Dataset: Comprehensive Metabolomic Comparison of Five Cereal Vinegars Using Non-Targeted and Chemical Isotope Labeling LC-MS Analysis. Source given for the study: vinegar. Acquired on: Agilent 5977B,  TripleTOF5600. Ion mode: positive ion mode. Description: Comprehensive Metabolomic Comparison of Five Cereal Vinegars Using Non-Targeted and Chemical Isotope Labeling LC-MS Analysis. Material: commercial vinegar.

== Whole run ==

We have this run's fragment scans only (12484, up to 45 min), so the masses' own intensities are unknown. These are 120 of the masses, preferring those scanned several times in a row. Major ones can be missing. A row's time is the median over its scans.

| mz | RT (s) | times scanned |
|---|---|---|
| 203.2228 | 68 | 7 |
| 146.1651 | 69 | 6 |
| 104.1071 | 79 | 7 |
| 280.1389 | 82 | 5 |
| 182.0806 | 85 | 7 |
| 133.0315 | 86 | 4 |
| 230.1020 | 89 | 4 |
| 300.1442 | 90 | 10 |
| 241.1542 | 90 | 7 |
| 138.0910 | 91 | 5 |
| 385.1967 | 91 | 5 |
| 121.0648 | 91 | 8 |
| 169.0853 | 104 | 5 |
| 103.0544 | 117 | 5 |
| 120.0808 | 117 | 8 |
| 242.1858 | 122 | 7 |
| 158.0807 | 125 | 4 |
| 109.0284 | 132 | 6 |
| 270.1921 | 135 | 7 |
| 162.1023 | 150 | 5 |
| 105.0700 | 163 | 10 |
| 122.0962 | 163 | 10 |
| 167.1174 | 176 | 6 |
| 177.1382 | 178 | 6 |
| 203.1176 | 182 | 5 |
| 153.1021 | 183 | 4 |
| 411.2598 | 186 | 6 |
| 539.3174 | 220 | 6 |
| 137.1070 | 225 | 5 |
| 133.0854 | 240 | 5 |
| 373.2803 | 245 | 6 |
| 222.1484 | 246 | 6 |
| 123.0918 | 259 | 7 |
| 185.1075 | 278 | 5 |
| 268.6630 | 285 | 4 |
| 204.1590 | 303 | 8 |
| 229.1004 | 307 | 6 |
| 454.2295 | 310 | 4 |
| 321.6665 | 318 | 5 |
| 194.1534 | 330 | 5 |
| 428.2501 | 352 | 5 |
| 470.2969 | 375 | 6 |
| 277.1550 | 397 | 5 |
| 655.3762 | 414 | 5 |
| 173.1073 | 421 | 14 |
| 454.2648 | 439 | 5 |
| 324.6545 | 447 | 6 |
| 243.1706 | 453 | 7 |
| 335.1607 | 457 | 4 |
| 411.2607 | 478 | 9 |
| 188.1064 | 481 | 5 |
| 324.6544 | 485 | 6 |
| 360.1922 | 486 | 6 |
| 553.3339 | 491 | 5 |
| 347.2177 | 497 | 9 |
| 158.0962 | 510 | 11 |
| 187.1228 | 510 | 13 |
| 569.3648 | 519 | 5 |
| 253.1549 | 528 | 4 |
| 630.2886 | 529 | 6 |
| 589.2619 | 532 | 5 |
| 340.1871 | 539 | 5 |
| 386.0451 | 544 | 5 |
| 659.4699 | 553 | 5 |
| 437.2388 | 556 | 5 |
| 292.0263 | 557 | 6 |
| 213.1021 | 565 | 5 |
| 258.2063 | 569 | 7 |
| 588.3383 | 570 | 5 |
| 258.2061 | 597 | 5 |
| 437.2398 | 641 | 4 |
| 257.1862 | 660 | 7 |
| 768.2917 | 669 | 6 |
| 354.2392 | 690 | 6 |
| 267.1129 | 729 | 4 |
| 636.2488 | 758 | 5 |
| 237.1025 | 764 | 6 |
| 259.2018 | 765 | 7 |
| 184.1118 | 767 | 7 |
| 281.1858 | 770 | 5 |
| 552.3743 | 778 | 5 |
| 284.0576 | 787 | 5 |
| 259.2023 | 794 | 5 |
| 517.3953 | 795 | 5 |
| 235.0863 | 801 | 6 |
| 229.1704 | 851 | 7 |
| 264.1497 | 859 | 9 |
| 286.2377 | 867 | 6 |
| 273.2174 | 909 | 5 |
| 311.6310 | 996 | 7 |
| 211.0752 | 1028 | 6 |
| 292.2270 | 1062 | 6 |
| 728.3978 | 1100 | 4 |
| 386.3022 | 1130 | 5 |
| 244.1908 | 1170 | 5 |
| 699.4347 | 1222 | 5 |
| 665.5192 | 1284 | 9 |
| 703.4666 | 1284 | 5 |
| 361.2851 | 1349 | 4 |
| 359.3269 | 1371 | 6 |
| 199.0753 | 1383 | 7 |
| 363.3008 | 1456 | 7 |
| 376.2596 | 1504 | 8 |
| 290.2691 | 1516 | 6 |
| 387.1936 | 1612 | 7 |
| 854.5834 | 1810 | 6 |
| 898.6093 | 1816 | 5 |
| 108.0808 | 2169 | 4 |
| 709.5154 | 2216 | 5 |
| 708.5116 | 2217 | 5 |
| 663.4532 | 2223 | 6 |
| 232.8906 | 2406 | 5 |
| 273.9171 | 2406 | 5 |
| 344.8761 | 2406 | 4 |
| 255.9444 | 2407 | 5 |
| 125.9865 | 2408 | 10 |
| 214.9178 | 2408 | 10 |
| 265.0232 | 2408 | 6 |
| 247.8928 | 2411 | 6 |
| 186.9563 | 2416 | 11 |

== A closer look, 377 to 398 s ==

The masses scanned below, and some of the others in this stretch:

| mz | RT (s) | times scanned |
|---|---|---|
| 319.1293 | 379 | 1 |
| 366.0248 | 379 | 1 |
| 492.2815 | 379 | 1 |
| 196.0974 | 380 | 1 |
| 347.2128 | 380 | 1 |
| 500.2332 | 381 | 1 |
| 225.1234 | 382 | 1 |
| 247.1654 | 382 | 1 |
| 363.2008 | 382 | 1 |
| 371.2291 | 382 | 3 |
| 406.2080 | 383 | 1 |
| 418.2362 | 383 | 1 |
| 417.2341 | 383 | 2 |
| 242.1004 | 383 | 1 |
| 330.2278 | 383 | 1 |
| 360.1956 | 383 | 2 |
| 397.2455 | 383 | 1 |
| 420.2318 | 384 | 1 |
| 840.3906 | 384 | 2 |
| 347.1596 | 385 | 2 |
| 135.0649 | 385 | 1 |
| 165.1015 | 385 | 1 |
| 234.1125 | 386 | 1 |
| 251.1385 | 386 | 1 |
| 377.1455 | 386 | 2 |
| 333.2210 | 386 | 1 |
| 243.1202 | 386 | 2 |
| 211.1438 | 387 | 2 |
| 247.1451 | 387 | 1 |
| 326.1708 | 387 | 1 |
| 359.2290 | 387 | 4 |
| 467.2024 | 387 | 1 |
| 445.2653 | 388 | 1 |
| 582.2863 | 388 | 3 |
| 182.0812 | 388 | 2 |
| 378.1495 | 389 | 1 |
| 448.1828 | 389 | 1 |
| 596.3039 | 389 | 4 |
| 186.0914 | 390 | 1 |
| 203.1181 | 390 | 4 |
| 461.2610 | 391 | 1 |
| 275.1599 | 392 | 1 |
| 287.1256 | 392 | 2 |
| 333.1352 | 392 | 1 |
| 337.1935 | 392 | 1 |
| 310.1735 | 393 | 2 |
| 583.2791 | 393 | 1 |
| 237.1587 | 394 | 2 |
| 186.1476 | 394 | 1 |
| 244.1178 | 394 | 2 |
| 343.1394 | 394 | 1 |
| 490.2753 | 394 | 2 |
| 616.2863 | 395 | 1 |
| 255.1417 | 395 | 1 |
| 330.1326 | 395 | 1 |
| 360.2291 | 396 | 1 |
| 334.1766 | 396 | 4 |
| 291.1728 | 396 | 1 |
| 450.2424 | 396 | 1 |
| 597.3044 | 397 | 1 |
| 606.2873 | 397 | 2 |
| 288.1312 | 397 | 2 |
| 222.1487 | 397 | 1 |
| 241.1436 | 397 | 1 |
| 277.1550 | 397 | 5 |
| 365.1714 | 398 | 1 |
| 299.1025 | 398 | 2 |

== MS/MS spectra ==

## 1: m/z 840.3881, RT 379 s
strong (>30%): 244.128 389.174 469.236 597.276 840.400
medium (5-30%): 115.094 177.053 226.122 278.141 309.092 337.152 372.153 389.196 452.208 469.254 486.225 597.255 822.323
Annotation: Unassigned.

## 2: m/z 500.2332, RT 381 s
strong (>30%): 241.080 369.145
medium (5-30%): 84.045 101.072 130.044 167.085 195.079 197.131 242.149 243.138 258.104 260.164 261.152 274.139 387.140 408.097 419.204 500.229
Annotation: Ion formula probably C21H34N5O9+.
Peaks: 84.045: C4H6NO+; 101.072: C4H9N2O+; 167.085: C13H11+; 197.131: C15H17+; 242.149: C11H20N3O3+; 243.138: C16H19O2+; 260.164: C16H22NO2+; 274.139: C11H20N3O5+; 369.145: C20H21N2O5+; 387.140: C16H23N2O9+; 419.204: C18H31N2O9+

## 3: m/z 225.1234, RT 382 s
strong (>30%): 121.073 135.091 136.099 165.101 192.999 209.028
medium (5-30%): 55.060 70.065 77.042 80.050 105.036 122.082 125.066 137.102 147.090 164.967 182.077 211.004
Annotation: Ion C11H17N2O3+, likely [M+H]+ of C11H16N2O3; structure open.
Peaks: 70.065: C4H8N+; 80.050: C5H6N+; 122.082: C4H12NO3+; 135.091: C8H11N2+; 136.099: C8H12N2+•; 165.101: C9H13N2O+

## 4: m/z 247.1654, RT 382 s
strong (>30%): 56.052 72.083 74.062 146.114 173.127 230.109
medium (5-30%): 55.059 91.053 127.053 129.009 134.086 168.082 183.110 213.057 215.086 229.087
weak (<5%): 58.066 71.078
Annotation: Ion formula C11H23N2O4+; adduct and structure open. A better scan would help confirm this. Much of the strong signal is not assigned to this ion.

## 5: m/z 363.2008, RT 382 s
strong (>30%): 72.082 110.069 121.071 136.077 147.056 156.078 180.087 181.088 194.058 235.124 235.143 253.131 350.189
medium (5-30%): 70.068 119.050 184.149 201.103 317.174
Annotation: Small ions: 72.082 C4H10N+.

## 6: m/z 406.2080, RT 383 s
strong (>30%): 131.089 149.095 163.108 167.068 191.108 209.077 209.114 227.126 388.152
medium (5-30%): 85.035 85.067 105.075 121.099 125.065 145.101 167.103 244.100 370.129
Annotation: Ion formula probably C18H32NO9+. A better scan would help confirm this. Much of the strong signal is not assigned to this ion.

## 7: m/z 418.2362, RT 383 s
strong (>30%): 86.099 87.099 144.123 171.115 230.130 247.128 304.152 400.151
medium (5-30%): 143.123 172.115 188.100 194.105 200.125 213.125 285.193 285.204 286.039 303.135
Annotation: Ion formula probably C18H33N4O7+. The selected precursor is its M+1 isotope peak.

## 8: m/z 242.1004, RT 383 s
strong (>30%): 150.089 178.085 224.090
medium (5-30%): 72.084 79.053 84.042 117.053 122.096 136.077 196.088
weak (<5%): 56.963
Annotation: Tentative formulas, best first: C9H17NNaO5+, score 0.12. Neutral losses: H2O to 224.090, CH2O2 + H2O to 178.085. Small ions: 122.096 C8H12N+.

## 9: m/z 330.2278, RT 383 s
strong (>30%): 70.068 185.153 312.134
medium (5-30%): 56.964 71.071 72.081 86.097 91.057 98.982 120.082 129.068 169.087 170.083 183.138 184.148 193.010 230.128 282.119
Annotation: Small ions: 86.097 C5H12N+, 72.081 C4H10N+.

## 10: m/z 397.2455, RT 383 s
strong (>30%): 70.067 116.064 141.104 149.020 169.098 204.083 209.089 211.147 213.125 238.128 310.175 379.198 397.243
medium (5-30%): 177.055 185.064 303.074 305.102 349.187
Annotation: Ion formula probably C19H33N4O5+. This ion alone may not settle the call.
Peaks: 149.020: C3H5N2O5+; 169.098: C8H13N2O2+; 177.055: C10H9O3+; 209.089: C5H13N4O5+; 211.147: C16H19+; 213.125: C13H15N3+•; 310.175: C15H24N3O4+; 349.187: C17H25N4O4+; 397.243: C19H33N4O5+ precursor

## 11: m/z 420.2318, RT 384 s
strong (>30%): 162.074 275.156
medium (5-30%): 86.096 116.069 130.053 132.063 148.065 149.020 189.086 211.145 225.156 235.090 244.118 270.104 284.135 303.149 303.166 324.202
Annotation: Small ions: 116.069 C5H10NO2+, 86.096 C5H12N+.

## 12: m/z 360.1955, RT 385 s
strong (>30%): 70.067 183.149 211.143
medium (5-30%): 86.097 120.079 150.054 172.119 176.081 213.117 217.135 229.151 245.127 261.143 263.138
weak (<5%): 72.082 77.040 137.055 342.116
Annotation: Ion C16H30N3O4S+, likely [M+H]+ of C16H29N3O4S; structure open.
Peaks: 72.082: C4H10N+; 86.097: C5H12N+; 137.055: C3H9N2O4+; 150.054: C8H8NO2+; 176.081: C9H10N3O+; 183.149: C10H19N2O+; 211.143: C11H19N2O2+; 217.135: C13H17N2O+; 245.127: C14H17N2O2+; 261.143: C15H21N2S+; 263.138: C14H19N2O3+
Chance of each structure for C16H29N3O4S [M+H]+: Ile-Met-Pro, CCC(C)C(N)C(=O)NC(CCSC)C(=O)N1CCCC1C(=O)O 10%; none of these 90%

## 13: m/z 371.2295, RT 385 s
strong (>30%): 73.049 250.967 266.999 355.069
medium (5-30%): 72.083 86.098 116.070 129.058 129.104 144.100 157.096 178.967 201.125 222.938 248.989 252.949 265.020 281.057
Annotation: Likely siloxane background ion.

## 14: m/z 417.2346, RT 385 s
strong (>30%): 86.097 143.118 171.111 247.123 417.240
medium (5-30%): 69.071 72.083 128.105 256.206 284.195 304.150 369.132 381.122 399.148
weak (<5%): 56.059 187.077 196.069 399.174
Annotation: Ion formula probably C18H33N4O7+.
Peaks: 86.097: C5H12N+; 143.118: C7H15N2O+; 187.077: C12H11O2+; 284.195: C14H26N3O3+; 304.150: C12H22N3O6+

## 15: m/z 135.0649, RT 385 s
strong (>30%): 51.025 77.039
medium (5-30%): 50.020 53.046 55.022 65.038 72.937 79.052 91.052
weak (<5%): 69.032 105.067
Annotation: Not annotated.

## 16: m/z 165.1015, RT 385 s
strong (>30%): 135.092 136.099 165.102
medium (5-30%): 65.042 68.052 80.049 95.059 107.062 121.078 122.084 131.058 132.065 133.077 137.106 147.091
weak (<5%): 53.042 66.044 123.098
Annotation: Ion C9H13N2O+, likely [M+H]+ of C9H12N2O; structure open. Class: Diazines.
Peaks: 80.049: C5H6N+; 95.059: C5H7N2+; 122.084: C7H10N2+•; 133.077: C8H9N2+; 135.092: C8H11N2+; 136.099: C8H12N2+•; 137.106: C8H13N2+; 147.091: C9H11N2+; 165.102: C9H13N2O+ precursor

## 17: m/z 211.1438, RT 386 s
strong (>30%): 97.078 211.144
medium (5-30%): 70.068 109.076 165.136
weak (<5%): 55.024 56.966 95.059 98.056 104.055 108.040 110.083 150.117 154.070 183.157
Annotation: Ion formula probably C11H19N2O2+. This ion alone may not settle the call.

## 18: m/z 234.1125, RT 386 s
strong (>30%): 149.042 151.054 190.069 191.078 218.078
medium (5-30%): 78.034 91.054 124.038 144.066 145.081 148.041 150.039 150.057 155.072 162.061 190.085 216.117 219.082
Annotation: Small ions: 91.054 C7H7+, 78.034 C5H4N+.

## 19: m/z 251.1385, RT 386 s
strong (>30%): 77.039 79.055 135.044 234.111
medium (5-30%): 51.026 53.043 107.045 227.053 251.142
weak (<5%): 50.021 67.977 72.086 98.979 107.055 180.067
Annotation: Ion C13H19N2O3+, likely [M+H]+ of C13H18N2O3; structure open.
Peaks: 77.039: C6H5+; 79.055: C6H7+; 107.045: C2H7N2O3+; 135.044: C8H7O2+; 180.067: C9H10NO3+; 234.111: C13H16NO3+
Chance of each structure for C13H18N2O3 [M+H]+: Cc1cccc(C(=O)NCC(=O)NC(C)C)c1O 17%; Cc1cccc(C(=O)NC(C)C(=O)N(C)C)c1O 4%; 2-hydroxy-3-methyl-N-[2-oxo-2-(propylamino)ethyl]benzamide, CCCNC(=O)CNC(=O)c1cccc(C)c1O 3%; none of these 76%

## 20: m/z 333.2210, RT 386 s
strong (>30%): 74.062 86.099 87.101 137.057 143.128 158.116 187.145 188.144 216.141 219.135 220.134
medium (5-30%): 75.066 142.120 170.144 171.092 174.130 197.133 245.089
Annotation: Unknown.

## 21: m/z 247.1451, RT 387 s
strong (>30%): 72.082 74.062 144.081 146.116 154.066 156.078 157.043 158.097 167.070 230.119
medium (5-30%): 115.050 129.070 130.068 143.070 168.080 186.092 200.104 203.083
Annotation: Ion formula probably C14H19N2O2+.
Peaks: 72.082: C4H10N+; 115.050: C4H7N2O2+; 129.070: C10H9+; 144.081: C10H10N+; 154.066: C11H8N+; 158.097: C11H12N+; 168.080: C12H10N+; 186.092: C12H12NO+; 203.083: C11H11N2O2+; 230.119: C14H16NO2+

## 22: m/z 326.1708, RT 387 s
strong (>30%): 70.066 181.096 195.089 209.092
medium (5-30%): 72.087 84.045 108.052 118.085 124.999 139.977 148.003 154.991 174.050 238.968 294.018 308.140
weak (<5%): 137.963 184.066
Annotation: Ion formula C15H24N3O5+; adduct and structure open.
Peaks: 70.066: C4H8N+; 84.045: C4H6NO+; 118.085: C5H12NO2+; 124.999: C4HN2O3+; 174.050: C5H8N3O4+; 195.089: C10H13NO3+•; 209.092: C10H13N2O3+
Chance of each structure: Glu-Pro-Val, CC(C)C(NC(=O)C1CCCN1C(=O)C(N)CCC(=O)O)C(=O)O as [M+H-H2O]+ 17%; CC(C)C(NC(=O)C1CCCN1C(=O)C1CCC(=O)N1)C(=O)O as [M+H]+ (in silico) 5%; CCCC(NC(=O)C1CCCN1C(=O)C1CCC(=O)N1)C(=O)O as [M+H]+ (in silico) 3%; none of these 75%

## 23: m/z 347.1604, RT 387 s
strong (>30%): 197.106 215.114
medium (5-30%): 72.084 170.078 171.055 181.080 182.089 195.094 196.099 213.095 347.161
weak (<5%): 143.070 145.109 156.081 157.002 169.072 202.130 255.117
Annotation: Ion formula probably C18H23N2O5+. A better scan would help confirm this.
Peaks: 143.070: C7H11O3+; 171.055: C10H7N2O+; 196.099: C13H12N2+•; 197.106: C10H15NO3+•; 347.161: C18H23N2O5+ precursor

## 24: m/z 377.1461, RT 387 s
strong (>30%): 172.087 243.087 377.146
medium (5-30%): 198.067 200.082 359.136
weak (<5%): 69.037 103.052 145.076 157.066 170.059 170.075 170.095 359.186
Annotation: Level 2: Riboflavin | C17H20N4O6 | [M+H]+ | O=c1[nH]c(=O)nc2n(CC(O)C(O)C(O)CO)c3cc(C)c(C)cc3nc1-2 No standard was run, so an isomer is possible.
Peaks: 172.087: C10H10N3+; 198.067: C11H8N3O+; 200.082: C11H10N3O+; 359.136: C17H19N4O5+; 377.146: C17H21N4O6+ precursor

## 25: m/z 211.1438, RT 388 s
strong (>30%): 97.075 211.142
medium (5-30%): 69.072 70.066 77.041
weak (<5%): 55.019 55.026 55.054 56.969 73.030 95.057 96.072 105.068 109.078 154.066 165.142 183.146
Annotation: Tentative formulas, best first: C11H19N2O2+, score 0.56. If right, neutral C11H18N2O2, [M+H]+. If C11H19N2O2+: assigned product ions: 97.075 C5H9N2+, 70.066 C4H8N+, 55.054 C4H7+.

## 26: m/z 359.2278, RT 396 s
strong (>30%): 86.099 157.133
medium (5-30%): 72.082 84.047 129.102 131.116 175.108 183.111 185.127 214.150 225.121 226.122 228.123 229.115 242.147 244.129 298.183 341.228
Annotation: Ion formula probably C16H31N4O5+. This spectrum alone may not be enough to confirm it.

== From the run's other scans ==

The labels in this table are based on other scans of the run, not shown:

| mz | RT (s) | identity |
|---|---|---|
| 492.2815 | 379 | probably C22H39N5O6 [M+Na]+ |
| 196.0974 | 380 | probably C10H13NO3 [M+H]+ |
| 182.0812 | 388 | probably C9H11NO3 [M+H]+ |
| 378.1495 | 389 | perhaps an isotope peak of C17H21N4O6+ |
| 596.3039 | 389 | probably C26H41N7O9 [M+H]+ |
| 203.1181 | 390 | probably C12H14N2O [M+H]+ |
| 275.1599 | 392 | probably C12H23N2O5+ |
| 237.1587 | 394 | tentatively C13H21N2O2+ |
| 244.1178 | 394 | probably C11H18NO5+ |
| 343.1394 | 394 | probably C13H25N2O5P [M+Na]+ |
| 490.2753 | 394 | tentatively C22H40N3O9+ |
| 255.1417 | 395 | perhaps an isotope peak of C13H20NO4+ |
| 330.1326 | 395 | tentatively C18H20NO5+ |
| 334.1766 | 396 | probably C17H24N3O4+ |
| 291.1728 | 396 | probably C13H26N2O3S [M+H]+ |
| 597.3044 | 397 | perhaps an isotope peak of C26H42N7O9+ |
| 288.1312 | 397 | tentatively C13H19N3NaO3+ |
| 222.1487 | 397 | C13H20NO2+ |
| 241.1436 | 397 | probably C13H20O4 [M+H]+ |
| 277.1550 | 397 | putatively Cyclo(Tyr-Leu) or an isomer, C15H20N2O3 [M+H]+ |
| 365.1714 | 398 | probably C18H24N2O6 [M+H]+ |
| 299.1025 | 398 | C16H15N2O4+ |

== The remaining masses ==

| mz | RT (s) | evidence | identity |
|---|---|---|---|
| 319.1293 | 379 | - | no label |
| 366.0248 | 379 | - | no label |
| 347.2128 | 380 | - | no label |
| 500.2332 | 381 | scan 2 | tentatively C21H34N5O9+ |
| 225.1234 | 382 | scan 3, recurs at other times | probably C11H16N2O3 [M+H]+ (perhaps background, or a peak's tail) |
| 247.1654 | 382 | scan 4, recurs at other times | probably C11H23N2O4+ (the spectrum may be mixed) (perhaps background, or a peak's tail) |
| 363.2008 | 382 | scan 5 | no label |
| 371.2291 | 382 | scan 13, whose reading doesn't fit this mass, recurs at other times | no label (perhaps background, or a peak's tail) |
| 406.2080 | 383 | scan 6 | tentatively C18H32NO9+ (the spectrum may be mixed) |
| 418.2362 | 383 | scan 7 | perhaps an isotope peak of C18H33N4O7+ |
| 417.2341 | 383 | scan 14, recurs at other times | tentatively C18H33N4O7+ (perhaps background, or a peak's tail) |
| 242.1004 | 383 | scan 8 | no label |
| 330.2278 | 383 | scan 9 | no label |
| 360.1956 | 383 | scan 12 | probably C16H29N3O4S [M+H]+ |
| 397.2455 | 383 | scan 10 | tentatively C19H33N4O5+ |
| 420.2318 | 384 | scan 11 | no label |
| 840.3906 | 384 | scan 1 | no label |
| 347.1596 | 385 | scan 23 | tentatively C18H23N2O5+ |
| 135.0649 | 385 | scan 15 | no label |
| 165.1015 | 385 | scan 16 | probably C9H12N2O [M+H]+ |
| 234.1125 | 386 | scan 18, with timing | probably [M+H-NH3]+ of the molecule that gives 251.1385 (C13H18N2O3) |
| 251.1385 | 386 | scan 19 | probably C13H18N2O3 [M+H]+ |
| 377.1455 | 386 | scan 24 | putatively Riboflavin, C17H20N4O6 [M+H]+ |
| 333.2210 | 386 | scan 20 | no label |
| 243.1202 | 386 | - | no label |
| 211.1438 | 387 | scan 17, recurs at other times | tentatively C11H19N2O2+ (perhaps background, or a peak's tail) |
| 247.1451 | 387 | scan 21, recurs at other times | tentatively C14H19N2O2+ (perhaps background, or a peak's tail) |
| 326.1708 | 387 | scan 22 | C15H24N3O5+ |
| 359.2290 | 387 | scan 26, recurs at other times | tentatively C16H31N4O5+ (perhaps background, or a peak's tail) |
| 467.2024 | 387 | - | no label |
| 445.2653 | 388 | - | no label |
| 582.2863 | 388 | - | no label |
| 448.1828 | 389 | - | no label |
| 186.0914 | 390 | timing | probably [M+H-NH3]+ of the molecule that gives 203.1181 (C12H14N2O) |
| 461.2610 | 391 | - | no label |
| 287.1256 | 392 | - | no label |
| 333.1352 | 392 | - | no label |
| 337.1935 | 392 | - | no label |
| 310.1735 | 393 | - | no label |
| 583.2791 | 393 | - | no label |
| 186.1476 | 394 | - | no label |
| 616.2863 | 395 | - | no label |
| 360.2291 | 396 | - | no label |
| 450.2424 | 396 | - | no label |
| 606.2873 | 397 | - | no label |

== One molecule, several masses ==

- At 386 s, 2 masses probably come from one molecule, C13H18N2O3: 251.1385 [M+H]+ and 234.1125 [M+H-NH3]+.
- At 390 s, 2 masses probably come from one molecule, C12H14N2O: 203.1181 [M+H]+ and 186.0914 [M+H-NH3]+.